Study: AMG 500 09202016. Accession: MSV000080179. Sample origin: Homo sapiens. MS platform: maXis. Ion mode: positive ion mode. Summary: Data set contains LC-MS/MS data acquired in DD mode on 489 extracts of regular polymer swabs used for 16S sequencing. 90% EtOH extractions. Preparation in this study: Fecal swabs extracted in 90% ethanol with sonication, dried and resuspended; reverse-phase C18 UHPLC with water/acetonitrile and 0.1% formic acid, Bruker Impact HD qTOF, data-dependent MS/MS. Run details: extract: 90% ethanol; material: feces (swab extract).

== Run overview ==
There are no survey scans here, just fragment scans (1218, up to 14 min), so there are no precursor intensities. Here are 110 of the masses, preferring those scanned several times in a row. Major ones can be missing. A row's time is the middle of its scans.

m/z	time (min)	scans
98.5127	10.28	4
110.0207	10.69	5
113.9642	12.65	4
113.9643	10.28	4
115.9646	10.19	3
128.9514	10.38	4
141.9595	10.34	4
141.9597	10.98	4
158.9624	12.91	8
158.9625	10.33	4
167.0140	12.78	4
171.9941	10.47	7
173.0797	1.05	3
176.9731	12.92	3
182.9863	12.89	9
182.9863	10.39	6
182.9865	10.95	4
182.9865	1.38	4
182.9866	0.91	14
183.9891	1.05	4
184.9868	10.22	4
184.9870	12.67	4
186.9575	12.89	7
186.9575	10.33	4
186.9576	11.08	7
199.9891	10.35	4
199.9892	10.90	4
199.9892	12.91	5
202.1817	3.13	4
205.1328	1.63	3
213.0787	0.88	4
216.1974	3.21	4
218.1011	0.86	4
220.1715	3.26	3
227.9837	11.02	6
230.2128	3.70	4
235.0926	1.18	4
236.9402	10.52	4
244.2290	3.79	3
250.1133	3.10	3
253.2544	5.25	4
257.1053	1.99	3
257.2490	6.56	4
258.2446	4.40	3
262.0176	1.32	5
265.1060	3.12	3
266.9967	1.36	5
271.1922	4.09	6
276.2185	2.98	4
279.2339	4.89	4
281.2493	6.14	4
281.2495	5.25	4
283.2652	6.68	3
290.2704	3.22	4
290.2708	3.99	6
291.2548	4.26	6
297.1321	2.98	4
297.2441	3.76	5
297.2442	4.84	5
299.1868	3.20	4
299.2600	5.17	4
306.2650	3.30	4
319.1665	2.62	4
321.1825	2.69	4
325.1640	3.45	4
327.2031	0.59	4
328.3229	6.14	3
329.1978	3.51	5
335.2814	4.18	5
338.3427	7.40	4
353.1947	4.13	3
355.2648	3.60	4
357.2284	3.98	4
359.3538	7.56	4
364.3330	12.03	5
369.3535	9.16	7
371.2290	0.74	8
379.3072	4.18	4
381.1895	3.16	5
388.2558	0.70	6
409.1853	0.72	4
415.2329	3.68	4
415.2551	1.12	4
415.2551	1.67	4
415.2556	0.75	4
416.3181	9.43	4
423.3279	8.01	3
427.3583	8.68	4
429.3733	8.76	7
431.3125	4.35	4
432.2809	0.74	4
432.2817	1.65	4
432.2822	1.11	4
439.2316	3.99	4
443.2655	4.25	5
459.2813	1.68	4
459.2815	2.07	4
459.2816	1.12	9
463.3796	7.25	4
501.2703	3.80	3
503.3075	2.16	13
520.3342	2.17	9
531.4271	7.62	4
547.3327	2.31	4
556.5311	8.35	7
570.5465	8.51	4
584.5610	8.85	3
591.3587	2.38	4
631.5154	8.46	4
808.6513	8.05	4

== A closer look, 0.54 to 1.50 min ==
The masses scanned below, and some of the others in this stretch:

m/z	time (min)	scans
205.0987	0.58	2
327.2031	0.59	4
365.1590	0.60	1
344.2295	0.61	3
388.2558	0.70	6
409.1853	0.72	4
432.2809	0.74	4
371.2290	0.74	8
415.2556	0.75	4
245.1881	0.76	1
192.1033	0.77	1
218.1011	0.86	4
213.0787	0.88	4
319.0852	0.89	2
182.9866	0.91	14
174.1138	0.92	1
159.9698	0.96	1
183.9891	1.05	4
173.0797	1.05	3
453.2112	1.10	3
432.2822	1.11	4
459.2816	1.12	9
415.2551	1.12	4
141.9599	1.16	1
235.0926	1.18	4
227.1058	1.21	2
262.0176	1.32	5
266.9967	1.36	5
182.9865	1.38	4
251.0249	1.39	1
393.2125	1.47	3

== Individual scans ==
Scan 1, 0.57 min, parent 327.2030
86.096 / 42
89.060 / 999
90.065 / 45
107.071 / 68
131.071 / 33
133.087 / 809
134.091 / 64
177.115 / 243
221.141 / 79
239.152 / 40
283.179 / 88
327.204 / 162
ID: Ion formula C14H31O8+; adduct and structure open. Likely class: Organooxygen compounds.
Peaks:
327.204: C14H31O8+ precursor
283.179: C12H27O7+ (loss of C2H4O)
239.152: C10H23O6+ (loss of C4H8O2)
221.141: C10H21O5+ (loss of C4H10O3)
177.115: C8H17O4+ (loss of C6H14O4)
133.087: C6H13O3+ (loss of C8H18O5)
107.071: C4H11O3+
89.060: C4H9O2+

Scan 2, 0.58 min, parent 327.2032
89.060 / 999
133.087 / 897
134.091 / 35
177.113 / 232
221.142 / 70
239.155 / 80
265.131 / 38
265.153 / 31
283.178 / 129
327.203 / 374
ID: Ion formula C14H31O8+; adduct and structure open. Likely class: Organooxygen compounds.
Peaks:
327.203: C14H31O8+ precursor
283.178: C12H27O7+ (loss of C2H4O)
177.113: C8H17O4+ (loss of C6H14O4)
133.087: C6H13O3+ (loss of C8H18O5)
89.060: C4H9O2+

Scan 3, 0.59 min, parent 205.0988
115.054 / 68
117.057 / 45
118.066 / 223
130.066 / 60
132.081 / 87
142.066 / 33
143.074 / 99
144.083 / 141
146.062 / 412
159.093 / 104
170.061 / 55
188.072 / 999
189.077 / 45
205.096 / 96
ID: C11H12N2O2, seen as [M+H]+. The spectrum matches Tryptophan, NC(Cc1c[nH]c2ccccc12)C(=O)O (MSI level 2). The spectrum does not separate it from O=C(O)CNCc1c[nH]c2ccccc12. Class: Organoheterocyclic compounds > Indoles and derivatives.
Peaks:
188.072: C11H10NO2+ (loss of NH3)
170.061: C11H8NO+ (loss of H2O + NH3)
159.093: C10H11N2+ (loss of CH2O2)
146.062: C9H8NO+ (loss of C2H5NO)
144.083: C10H10N+ (loss of CH3NO2)
142.066: C10H8N+ (loss of CH5NO2)
132.081: C9H10N+ (loss of C2H3NO2)
130.066: C9H8N+ (loss of C2H5NO2)
118.066: C8H8N+ (loss of C3H5NO2)
115.054: C9H7+ (loss of C2H6N2O2)

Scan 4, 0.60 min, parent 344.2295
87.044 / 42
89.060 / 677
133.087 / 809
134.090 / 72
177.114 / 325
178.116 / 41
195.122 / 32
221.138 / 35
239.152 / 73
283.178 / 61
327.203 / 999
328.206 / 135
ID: [M+NH4]+ of C14H30O8: heptaethylene glycol, OCCOCCOCCOCCOCCOCCOCCO, or an isomer much like it. Likely class: Organooxygen compounds.
Possible structures for C14H30O8 [M+NH4]+ (probability):
heptaethylene glycol, OCCOCCOCCOCCOCCOCCOCCO 47%
other 53%
Peaks:
327.203: C14H31O8+ (loss of NH3)
283.178: C12H27O7+ (loss of C2H7NO)
239.152: C10H23O6+ (loss of C4H11NO2)
177.114: C8H17O4+
133.087: C6H13O3+
89.060: C4H9O2+
87.044: C4H7O2+

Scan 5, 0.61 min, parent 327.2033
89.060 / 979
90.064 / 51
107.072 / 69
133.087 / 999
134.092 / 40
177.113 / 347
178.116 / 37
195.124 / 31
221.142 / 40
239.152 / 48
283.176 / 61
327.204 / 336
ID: Comes out with scan 4, and together they fit one molecule, C14H30O8, as [M+NH4]+ there and [M+H]+ here. So this ion is probably C14H31O8+.
Peaks:
327.204: C14H31O8+ precursor
283.176: C12H27O7+ (loss of C2H4O)
239.152: C10H23O6+ (loss of C4H8O2)
177.113: C8H17O4+ (loss of C6H14O4)
133.087: C6H13O3+ (loss of C8H18O5)
107.072: C4H11O3+
89.060: C4H9O2+

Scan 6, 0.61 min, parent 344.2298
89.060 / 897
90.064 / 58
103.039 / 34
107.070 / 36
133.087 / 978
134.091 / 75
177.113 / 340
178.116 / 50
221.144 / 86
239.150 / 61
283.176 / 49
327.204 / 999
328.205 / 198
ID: [M+NH4]+ of C14H30O8: heptaethylene glycol, OCCOCCOCCOCCOCCOCCOCCO, or an isomer much like it. Likely class: Organooxygen compounds.
Possible structures for C14H30O8 [M+NH4]+ (probability):
heptaethylene glycol, OCCOCCOCCOCCOCCOCCOCCO 47%
other 53%
Peaks:
327.204: C14H31O8+ (loss of NH3)
283.176: C12H27O7+ (loss of C2H7NO)
239.150: C10H23O6+ (loss of C4H11NO2)
177.113: C8H17O4+
133.087: C6H13O3+
89.060: C4H9O2+

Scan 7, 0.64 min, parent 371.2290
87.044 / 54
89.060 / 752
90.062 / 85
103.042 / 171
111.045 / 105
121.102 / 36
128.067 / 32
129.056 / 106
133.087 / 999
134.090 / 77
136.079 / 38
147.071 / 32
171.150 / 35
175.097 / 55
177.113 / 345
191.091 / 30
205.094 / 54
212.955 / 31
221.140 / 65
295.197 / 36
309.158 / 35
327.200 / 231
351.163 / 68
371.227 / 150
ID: Ion formula C16H35O9+; adduct and structure open. Likely class: Organooxygen compounds.
Peaks:
371.227: C16H35O9+ precursor
327.200: C14H31O8+ (loss of C2H4O)
221.140: C10H21O5+ (loss of C6H14O4)
177.113: C8H17O4+ (loss of C8H18O5)
175.097: C8H15O4+
133.087: C6H13O3+
129.056: C6H9O3+
111.045: C6H7O2+
89.060: C4H9O2+
87.044: C4H7O2+

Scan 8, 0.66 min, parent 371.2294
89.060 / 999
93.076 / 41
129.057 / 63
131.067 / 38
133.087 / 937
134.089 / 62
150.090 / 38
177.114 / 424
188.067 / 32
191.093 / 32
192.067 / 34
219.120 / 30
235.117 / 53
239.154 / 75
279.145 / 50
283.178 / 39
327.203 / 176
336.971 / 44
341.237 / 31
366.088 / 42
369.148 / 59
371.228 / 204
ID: Ion formula C16H35O9+; adduct and structure open. Likely class: Organooxygen compounds.
Peaks:
371.228: C16H35O9+ precursor
327.203: C14H31O8+ (loss of C2H4O)
177.114: C8H17O4+ (loss of C8H18O5)
133.087: C6H13O3+
129.057: C6H9O3+
89.060: C4H9O2+

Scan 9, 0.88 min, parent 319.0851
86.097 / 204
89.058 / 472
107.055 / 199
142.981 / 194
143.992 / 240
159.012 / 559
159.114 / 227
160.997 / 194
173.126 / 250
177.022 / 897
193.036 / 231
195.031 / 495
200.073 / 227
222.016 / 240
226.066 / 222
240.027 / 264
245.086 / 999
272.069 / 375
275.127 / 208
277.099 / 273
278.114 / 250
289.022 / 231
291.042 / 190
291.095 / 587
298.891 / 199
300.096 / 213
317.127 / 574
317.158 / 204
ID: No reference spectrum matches. Formula: undetermined. Losses from the precursor: C2H2O3 to 245.086. Fragments with one fitting formula: 86.097 C5H12N+. Commonly read as 86.097 (leucine or isoleucine immonium), though other structures fit.

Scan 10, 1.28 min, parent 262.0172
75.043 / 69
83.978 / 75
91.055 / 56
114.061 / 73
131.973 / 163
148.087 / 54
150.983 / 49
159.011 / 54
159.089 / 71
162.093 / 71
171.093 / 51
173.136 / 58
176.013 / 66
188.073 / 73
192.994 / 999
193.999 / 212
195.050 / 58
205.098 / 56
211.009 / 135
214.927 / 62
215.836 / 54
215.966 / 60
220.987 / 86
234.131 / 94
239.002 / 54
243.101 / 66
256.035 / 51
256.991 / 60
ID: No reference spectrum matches. Formula: undetermined.

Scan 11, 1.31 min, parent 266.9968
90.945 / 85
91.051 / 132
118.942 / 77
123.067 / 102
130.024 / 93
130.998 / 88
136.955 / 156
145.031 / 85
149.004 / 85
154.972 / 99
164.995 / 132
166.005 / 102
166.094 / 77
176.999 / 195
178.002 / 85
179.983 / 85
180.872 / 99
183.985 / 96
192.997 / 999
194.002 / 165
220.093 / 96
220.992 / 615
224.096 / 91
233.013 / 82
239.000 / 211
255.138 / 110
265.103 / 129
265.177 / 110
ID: Tentative composition C11H7O6S+. A better scan would help confirm this.
Peaks:
239.000: C10H7O5S+ (loss of CO)
192.997: C9H5O3S+ (loss of C2H2O3)
136.955: C2HO5S+ (loss of C9H6O)
130.998: C4H3O5+ (loss of C7H4OS)

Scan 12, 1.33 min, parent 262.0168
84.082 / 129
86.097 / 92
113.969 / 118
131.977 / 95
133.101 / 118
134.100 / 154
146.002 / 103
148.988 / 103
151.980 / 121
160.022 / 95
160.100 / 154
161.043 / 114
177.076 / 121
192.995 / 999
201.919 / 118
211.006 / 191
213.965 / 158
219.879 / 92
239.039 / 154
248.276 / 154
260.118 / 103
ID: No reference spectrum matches. Formula: undetermined.

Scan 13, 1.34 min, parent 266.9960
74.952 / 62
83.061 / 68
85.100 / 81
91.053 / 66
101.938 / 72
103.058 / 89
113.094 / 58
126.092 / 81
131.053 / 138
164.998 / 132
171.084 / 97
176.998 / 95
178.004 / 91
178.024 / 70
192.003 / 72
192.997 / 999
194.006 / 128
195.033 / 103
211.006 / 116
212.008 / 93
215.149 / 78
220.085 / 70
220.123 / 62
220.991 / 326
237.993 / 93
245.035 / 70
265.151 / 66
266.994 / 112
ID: Tentative composition C11H7O6S+. A better scan would help confirm this.
Peaks:
266.994: C11H7O6S+ precursor
211.006: C9H7O4S+ (loss of C2O2)
192.997: C9H5O3S+ (loss of C2H2O3)

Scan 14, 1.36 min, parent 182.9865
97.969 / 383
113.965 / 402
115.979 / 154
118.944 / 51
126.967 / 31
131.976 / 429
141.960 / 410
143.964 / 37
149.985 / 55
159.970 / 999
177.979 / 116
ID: Reads as inorganic or metal-containing ion.

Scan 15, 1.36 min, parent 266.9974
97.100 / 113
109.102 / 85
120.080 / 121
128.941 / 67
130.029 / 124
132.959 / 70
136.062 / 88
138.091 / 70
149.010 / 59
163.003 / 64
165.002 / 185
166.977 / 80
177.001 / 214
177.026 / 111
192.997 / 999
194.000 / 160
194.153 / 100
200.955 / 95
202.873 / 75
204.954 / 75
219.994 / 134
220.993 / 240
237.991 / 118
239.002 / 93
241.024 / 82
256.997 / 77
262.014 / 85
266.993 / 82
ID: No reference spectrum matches. Ranked ion formulas (unconfirmed): C11H8ClN2O2S+, score 0.32. Losses from the precursor: CH2O2 to 220.993, C2H2O3 to 192.997.

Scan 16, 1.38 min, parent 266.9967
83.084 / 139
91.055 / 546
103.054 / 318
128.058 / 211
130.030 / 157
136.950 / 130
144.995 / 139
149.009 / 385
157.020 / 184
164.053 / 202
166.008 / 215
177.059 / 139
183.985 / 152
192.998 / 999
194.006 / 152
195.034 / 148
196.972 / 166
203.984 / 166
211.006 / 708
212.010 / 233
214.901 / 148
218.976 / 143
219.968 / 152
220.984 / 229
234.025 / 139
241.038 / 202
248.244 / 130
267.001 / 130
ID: Tentative composition C11H7O6S+. A better scan would help confirm this.

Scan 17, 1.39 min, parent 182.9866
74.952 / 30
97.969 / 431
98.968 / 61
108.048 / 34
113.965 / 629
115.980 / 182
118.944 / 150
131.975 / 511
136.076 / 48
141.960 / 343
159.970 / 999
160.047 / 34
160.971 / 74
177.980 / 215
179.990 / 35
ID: Reads as inorganic or metal-containing ion.

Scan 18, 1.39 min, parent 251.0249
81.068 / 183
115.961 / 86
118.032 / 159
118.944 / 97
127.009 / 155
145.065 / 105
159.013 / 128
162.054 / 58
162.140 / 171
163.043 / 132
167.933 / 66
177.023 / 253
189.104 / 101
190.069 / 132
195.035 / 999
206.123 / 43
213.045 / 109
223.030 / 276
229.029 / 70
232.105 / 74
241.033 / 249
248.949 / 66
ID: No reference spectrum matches. Ranked ion formulas (unconfirmed): C9H7N4O3S+, score 0.08. Losses from the precursor: CO to 223.030, C2H2O3 to 177.023.

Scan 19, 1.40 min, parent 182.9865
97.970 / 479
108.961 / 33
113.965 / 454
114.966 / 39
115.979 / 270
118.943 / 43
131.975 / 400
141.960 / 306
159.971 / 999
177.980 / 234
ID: Reads as inorganic or metal-containing ion.

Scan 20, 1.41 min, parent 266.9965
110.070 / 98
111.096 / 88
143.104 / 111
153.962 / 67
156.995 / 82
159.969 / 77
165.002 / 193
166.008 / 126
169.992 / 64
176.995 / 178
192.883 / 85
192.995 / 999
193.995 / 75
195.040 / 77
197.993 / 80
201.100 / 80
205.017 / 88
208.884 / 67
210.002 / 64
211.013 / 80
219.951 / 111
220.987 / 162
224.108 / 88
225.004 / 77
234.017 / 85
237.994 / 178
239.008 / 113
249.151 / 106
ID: Tentative composition C11H7O6S+.
Peaks:
192.995: C9H5O3S+ (loss of C2H2O3)
165.002: C8H5O2S+ (loss of C3H2O4)

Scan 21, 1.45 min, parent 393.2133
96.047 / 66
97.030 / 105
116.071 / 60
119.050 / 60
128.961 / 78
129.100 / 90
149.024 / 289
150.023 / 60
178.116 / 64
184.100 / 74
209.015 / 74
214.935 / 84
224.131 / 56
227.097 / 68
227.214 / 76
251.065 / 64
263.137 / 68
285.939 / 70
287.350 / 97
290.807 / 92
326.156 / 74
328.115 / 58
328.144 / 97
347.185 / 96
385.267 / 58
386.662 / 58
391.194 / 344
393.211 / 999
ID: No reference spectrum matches. Formula: undetermined. Fragments with one fitting formula: 116.071 C5H10NO2+.

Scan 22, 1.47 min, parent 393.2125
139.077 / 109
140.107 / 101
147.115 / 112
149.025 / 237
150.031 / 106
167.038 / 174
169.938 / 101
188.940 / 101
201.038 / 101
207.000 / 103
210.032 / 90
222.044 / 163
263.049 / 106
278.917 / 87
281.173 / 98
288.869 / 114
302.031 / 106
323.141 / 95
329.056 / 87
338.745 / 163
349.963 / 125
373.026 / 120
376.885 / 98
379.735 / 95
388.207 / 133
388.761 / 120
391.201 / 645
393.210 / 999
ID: Tentative composition C16H34NaO9+. This ion alone may not settle the call. Some main peaks are unassigned, so the spectrum may be mixed.

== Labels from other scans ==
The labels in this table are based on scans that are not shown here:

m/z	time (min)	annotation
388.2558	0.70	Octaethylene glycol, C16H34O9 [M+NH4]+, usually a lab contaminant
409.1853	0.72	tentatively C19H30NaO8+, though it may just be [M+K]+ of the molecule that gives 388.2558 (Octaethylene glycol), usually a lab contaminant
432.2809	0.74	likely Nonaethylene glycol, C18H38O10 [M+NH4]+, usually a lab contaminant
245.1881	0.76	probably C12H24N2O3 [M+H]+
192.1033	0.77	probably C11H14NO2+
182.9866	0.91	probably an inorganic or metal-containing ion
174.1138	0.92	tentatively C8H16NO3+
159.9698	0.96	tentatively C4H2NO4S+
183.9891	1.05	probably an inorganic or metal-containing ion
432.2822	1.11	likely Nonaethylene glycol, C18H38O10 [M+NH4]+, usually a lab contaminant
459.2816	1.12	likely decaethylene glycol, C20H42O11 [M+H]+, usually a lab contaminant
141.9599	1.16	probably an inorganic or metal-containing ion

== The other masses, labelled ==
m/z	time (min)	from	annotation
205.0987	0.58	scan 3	putatively Tryptophan or an isomer, C11H12N2O2 [M+H]+
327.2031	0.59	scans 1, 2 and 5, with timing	probably [M+H]+ of the molecule that gives 344.2295 (heptaethylene glycol or an isomer), usually a lab contaminant
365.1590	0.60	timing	probably [M+K]+ of the molecule that gives 344.2295 (heptaethylene glycol or an isomer), usually a lab contaminant
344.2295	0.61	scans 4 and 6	heptaethylene glycol or an isomer, C14H30O8 [M+NH4]+, usually a lab contaminant
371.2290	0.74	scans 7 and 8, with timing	probably [M+H]+ of the molecule that gives 388.2558 (Octaethylene glycol), usually a lab contaminant
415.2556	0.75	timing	probably [M+H]+ of the molecule that gives 432.2809 (likely Nonaethylene glycol), usually a lab contaminant
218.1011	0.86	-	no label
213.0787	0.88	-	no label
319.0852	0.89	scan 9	no label
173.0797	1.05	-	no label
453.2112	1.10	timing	probably [M+K]+ of the molecule that gives 432.2822 (likely Nonaethylene glycol), usually a lab contaminant
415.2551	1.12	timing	probably [M+H]+ of the molecule that gives 432.2822 (likely Nonaethylene glycol), usually a lab contaminant
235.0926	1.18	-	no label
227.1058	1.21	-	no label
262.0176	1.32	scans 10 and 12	no label
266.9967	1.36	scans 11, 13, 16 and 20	tentatively C11H7O6S+
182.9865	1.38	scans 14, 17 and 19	probably an inorganic or metal-containing ion
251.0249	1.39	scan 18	no label
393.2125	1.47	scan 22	tentatively C16H34NaO9+ (the spectrum may be mixed)

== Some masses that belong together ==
- At 0.61 min, 3 masses probably come from one molecule, heptaethylene glycol or an isomer (C14H30O8), usually a lab contaminant: 344.2295 [M+NH4]+, 327.2031 [M+H]+ and 365.1590 [M+K]+.
- At 0.70 min, 2 masses probably come from one molecule, Octaethylene glycol (C16H34O9), usually a lab contaminant: 388.2558 [M+NH4]+ and 371.2290 [M+H]+.
- At 0.74 min, 2 masses probably come from one molecule, likely Nonaethylene glycol (C18H38O10), usually a lab contaminant: 432.2809 [M+NH4]+ and 415.2556 [M+H]+.
- At 1.11 min, 3 masses probably come from one molecule, likely Nonaethylene glycol (C18H38O10), usually a lab contaminant: 432.2822 [M+NH4]+, 415.2551 [M+H]+ and 453.2112 [M+K]+.